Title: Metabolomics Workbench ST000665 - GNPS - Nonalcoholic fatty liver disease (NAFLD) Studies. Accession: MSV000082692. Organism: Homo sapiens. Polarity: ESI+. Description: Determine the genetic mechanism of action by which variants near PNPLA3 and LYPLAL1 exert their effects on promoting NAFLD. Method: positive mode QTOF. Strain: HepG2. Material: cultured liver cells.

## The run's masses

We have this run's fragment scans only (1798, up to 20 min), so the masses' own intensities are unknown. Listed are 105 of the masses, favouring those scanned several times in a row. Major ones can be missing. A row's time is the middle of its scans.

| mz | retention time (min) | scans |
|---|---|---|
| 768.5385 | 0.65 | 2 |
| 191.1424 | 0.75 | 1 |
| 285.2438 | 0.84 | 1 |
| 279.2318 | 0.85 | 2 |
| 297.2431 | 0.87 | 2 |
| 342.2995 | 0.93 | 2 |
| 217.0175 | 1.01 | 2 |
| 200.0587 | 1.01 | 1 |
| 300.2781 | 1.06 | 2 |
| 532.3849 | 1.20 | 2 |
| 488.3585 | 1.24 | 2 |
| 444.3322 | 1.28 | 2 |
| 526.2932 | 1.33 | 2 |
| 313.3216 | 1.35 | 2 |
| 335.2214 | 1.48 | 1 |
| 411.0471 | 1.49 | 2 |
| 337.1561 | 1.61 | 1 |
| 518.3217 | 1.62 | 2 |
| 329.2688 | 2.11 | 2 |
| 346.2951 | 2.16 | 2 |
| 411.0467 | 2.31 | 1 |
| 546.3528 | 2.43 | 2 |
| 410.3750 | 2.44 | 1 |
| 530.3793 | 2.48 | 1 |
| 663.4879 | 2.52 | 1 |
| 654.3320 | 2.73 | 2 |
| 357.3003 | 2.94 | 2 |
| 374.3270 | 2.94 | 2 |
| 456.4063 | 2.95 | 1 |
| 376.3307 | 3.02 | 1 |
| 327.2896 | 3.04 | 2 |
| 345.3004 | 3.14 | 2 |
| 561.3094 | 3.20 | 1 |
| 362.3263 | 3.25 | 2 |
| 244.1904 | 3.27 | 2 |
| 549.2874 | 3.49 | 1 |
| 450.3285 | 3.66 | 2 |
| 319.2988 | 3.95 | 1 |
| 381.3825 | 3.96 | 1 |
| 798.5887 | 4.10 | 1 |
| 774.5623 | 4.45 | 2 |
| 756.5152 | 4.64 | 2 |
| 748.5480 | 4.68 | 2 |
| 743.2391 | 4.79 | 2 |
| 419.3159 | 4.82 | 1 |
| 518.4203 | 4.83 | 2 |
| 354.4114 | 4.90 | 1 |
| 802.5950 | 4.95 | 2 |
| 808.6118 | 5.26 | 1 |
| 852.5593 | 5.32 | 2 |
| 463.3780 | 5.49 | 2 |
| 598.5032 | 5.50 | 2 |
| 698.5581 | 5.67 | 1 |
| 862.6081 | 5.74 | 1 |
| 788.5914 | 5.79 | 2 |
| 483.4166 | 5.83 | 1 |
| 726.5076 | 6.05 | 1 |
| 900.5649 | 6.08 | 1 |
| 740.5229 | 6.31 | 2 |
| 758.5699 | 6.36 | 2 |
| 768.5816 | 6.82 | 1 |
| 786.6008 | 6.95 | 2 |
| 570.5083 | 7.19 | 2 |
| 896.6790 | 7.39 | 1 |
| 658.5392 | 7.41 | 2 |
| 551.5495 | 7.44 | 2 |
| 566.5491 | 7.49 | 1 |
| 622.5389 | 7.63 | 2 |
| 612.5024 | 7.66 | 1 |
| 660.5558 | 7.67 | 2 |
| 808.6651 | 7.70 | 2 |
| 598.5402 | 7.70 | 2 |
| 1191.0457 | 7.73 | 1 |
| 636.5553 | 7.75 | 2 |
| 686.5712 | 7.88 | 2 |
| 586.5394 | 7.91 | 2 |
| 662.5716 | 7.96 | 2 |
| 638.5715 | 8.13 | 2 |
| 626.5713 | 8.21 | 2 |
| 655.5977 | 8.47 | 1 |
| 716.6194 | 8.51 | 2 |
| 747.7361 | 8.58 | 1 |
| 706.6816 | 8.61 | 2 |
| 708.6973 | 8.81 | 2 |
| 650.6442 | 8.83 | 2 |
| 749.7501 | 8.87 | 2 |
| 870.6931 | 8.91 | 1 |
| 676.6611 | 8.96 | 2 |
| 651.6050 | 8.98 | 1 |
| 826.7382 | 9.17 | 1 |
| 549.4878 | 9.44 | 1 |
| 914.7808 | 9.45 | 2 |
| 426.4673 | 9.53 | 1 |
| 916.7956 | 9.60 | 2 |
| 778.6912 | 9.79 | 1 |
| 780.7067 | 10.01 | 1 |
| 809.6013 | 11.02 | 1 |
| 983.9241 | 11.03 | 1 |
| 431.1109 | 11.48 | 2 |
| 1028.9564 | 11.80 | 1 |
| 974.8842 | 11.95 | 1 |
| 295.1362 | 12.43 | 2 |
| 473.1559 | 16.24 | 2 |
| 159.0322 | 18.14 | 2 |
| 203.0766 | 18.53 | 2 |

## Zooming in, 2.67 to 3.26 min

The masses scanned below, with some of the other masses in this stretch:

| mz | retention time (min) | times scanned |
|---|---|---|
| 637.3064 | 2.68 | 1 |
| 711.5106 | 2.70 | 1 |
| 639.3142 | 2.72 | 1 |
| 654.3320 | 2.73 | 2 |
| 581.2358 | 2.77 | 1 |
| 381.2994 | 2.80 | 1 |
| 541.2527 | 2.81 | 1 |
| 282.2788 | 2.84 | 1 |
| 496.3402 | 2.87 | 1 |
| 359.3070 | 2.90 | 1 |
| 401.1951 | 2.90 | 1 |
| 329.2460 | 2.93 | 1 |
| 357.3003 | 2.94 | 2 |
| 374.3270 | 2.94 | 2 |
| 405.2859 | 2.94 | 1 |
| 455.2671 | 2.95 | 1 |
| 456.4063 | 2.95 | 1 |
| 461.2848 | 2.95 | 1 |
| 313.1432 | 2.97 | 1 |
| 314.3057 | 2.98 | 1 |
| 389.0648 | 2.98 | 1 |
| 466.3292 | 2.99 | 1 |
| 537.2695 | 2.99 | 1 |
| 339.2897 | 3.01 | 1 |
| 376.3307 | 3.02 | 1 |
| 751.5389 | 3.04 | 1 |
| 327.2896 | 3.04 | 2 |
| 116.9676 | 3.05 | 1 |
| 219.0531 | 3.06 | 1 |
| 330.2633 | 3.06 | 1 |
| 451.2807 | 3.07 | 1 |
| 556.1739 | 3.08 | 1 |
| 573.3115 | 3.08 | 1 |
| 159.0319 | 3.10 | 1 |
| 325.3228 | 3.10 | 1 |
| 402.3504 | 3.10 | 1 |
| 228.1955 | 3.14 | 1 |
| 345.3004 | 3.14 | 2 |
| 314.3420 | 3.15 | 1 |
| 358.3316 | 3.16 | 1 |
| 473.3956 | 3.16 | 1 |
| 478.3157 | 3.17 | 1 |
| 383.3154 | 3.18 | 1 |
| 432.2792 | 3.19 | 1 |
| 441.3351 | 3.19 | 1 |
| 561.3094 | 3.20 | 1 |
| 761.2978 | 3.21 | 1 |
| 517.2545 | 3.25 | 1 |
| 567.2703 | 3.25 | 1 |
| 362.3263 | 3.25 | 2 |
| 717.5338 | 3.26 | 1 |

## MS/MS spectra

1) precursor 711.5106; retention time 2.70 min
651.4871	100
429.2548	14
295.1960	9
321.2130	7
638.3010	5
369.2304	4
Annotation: Ranked ion formulas (unconfirmed): C37H77O8P2+, score 0.17.

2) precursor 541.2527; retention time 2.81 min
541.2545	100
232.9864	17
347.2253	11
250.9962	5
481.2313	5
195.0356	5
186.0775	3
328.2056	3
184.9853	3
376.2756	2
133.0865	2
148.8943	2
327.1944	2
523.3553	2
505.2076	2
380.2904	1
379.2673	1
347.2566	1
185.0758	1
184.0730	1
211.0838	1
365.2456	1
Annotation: Losses from the precursor: C2H4O2 to 481.2313. Low-mass fragments fit 133.0865 C6H13O3+.

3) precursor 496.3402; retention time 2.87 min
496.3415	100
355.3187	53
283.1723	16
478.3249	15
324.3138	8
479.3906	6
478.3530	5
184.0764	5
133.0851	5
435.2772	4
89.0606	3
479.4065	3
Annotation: Formula only (level 4): ion C24H51NO7P+; adduct uncertain.
Peaks: 496.3415 C24H51NO7P+ (precursor) | 184.0764 C12H10NO+

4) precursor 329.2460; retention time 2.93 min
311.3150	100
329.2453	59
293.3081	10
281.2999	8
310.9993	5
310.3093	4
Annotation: Ion formula C20H34NaO2+; adduct and structure open. Another ion of the same compound would help confirm this. Much of the strong signal is not assigned to this ion.

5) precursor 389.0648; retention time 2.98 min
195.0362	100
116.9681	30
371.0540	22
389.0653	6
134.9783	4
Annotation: The ion at 195.0362 would be the monomer if this is a proton-bound dimer. Losses from the precursor: H2O to 371.0540.

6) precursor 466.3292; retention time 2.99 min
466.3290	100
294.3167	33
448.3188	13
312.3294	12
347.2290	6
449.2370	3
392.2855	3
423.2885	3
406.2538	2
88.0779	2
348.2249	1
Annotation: Likely formula C23H48NO6P ([M+H]+, ion C23H49NO6P+). Confidence 0.95. Class: Glycerophospholipids.
Peaks: 466.3290 C23H49NO6P+ (precursor) | 448.3188 C23H47NO5P+ | 423.2885 C21H44O6P+ | 294.3167 C20H40N+

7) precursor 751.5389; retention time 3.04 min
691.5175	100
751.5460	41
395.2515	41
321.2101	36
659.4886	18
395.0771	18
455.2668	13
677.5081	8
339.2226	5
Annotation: Ranked ion formulas (unconfirmed): C42H76N2O7P+, score 0.09. Losses from the precursor: C2H4O2 to 691.5175.

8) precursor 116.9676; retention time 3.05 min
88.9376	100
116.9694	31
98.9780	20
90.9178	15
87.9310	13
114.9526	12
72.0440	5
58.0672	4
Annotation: Likely inorganic or metal-containing ion. Confidence 0.80.

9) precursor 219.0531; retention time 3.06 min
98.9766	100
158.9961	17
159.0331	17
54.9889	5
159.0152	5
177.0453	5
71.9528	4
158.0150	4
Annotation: Likely metal adduct ion. Confidence 0.60.

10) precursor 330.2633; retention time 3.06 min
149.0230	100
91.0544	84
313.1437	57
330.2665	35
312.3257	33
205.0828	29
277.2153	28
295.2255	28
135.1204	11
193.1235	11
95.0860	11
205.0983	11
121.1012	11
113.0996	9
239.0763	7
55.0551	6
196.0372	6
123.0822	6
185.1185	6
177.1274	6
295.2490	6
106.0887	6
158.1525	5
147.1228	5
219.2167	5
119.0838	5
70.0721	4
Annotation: Best ion formula, uncertain: C18H36NO4+.

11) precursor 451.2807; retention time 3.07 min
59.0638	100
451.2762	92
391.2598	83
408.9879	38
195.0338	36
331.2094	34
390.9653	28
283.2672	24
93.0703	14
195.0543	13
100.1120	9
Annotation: Losses from the precursor: C2H4O2 to 391.2598. Low-mass fragments fit 100.1120 C6H14N+, 93.0703 C7H9+.

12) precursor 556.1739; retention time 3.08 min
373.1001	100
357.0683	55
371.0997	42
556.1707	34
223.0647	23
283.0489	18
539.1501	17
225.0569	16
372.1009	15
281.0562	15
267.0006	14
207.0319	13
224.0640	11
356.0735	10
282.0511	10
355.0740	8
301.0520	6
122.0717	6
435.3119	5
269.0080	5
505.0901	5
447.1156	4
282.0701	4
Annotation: Ranked ion formulas (unconfirmed): C27H30N3O8S+, score 0.14. Losses from the precursor: NH3 to 539.1501.

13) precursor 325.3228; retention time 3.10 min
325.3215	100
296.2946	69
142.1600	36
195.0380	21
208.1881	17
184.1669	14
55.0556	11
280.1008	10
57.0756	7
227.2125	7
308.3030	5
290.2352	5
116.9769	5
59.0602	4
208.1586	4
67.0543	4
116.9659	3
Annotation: Low-mass fragments fit 142.1600 C9H20N+, 67.0543 C5H7+, 59.0602 C2H7N2+.

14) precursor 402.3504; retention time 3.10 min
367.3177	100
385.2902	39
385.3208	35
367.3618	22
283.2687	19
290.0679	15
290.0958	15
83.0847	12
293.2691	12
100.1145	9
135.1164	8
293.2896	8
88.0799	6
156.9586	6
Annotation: Low-mass fragments fit 135.1164 C10H15+, 83.0847 C6H11+.

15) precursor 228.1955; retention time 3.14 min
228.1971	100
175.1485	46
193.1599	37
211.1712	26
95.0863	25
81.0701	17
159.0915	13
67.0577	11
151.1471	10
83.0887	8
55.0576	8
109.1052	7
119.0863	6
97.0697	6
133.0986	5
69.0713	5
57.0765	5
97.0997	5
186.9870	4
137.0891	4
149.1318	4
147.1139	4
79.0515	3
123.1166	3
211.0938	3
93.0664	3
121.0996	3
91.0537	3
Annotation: Ion formula C13H26NO2+; adduct and structure open. Confidence 1.00. Class: Fatty Acyls.
Peaks: 228.1971 C13H26NO2+ (precursor) | 193.1599 C13H21O+ | 175.1485 C13H19+ | 149.1318 C11H17+ | 123.1166 C9H15+ | 119.0863 C9H11+ | 95.0863 C7H11+ | 91.0537 C7H7+ | 81.0701 C6H9+

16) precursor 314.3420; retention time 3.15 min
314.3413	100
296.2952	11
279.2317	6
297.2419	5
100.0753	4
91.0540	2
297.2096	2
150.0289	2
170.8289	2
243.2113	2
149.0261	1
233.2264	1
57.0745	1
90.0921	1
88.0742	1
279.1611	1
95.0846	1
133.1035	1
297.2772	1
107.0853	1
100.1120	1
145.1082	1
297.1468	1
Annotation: Best ion formula, uncertain: C20H44NO+. The call may need more than this one scan.

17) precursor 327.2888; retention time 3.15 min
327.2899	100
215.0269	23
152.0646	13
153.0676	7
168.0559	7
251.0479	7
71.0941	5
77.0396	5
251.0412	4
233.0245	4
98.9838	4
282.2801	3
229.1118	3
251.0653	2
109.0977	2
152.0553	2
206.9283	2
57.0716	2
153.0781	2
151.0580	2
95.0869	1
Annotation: Ion formula C20H39O3+; adduct and structure open. Another ion of the same compound would help confirm this.

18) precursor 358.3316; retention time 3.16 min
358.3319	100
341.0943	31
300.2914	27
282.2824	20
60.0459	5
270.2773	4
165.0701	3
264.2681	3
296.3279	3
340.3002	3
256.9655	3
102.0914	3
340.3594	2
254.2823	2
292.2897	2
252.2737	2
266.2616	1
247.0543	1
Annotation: Best ion formula, uncertain: C21H44NO3+. The call may need more than this one scan.

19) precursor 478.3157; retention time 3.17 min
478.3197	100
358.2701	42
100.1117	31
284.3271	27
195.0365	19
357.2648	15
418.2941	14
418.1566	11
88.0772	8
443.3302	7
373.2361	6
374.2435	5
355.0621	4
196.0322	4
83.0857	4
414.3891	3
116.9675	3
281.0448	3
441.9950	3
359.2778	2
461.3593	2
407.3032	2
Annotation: Losses from the precursor: C2H4O2 to 418.2941. Low-mass fragments fit 100.1117 C6H14N+, 83.0857 C6H11+.

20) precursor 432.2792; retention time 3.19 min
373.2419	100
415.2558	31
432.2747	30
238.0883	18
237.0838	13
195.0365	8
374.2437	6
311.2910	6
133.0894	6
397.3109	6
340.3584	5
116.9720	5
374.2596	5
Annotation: Best ion formula, uncertain: C18H42NO10+. The call may need more than this one scan.

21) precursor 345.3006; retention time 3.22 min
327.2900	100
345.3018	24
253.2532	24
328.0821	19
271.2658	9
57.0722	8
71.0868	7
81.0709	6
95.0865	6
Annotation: A weak lead: MG 17:0, C20H40O4, [M+H]+. Confidence 0.62.
Peaks: 345.3018 C20H41O4+ (precursor) | 327.2900 C20H39O3+ | 253.2532 C17H33O+ | 95.0865 C7H11+ | 81.0709 C6H9+

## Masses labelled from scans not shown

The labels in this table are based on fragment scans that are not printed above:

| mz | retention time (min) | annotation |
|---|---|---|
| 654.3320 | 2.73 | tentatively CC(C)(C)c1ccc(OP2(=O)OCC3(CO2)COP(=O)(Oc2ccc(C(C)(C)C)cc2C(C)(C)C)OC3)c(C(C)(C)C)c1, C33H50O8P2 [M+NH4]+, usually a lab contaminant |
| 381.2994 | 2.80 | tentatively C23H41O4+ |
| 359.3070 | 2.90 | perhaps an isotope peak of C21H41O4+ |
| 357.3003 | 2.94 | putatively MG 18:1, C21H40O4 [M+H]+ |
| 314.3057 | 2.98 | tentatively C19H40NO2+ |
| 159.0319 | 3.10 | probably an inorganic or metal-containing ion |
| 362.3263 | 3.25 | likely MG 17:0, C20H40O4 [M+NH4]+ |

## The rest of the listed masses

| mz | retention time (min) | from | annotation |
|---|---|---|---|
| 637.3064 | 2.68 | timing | probably [M+H]+ of the molecule that gives 654.3320 (C33H50O8P2), usually a lab contaminant |
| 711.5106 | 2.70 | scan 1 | no label |
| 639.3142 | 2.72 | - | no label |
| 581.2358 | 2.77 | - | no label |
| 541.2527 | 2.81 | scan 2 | no label |
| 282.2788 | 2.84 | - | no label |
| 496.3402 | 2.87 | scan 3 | C24H51NO7P+ |
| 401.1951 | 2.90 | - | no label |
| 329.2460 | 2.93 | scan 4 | probably C20H34NaO2+ (the spectrum may be mixed) |
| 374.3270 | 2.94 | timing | probably [M+NH4]+ of the molecule that gives 357.3003 (putatively MG 18:1) |
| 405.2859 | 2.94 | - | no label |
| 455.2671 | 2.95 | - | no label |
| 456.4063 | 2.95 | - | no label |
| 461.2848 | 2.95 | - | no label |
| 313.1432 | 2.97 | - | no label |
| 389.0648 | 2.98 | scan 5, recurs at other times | no label (perhaps background, or a peak's tail) |
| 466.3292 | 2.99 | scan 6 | probably C23H48NO6P [M+H]+ |
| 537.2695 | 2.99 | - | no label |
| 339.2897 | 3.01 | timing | probably [M+H-H2O]+ of the molecule that gives 357.3003 (putatively MG 18:1) |
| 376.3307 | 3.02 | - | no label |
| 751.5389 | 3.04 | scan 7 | no label |
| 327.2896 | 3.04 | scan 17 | probably C20H39O3+ |
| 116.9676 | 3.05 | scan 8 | probably an inorganic or metal-containing ion |
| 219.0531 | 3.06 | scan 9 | probably a metal adduct ion |
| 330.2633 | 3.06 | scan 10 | tentatively C18H36NO4+ |
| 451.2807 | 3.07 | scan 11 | no label |
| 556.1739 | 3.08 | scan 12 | no label |
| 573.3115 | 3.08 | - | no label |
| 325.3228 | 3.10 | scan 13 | no label |
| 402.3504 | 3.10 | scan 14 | no label |
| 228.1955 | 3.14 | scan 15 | C13H26NO2+ |
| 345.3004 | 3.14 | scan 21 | tentatively MG 17:0, C20H40O4 [M+H]+ |
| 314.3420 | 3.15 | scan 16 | tentatively C20H44NO+ |
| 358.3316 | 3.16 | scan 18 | tentatively C21H44NO3+ |
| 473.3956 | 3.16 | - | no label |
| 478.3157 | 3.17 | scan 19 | no label |
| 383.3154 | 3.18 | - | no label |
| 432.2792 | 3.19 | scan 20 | tentatively C18H42NO10+ |
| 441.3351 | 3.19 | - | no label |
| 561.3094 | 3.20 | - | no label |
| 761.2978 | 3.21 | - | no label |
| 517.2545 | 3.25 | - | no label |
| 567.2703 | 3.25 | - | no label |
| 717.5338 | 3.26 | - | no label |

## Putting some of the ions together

- At 2.73 min, 2 masses probably come from one molecule, tentatively CC(C)(C)c1ccc(OP2(=O)OCC3(CO2)COP(=O)(Oc2ccc(C(C)(C)C)cc2C(C)(C)C)OC3)c(C(C)(C)C)c1 (C33H50O8P2), usually a lab contaminant: 654.3320 [M+NH4]+ and 637.3064 [M+H]+.
- At 2.94 min, 3 masses probably come from one molecule, putatively MG 18:1 (C21H40O4): 357.3003 [M+H]+, 374.3270 [M+NH4]+ and 339.2897 [M+H-H2O]+.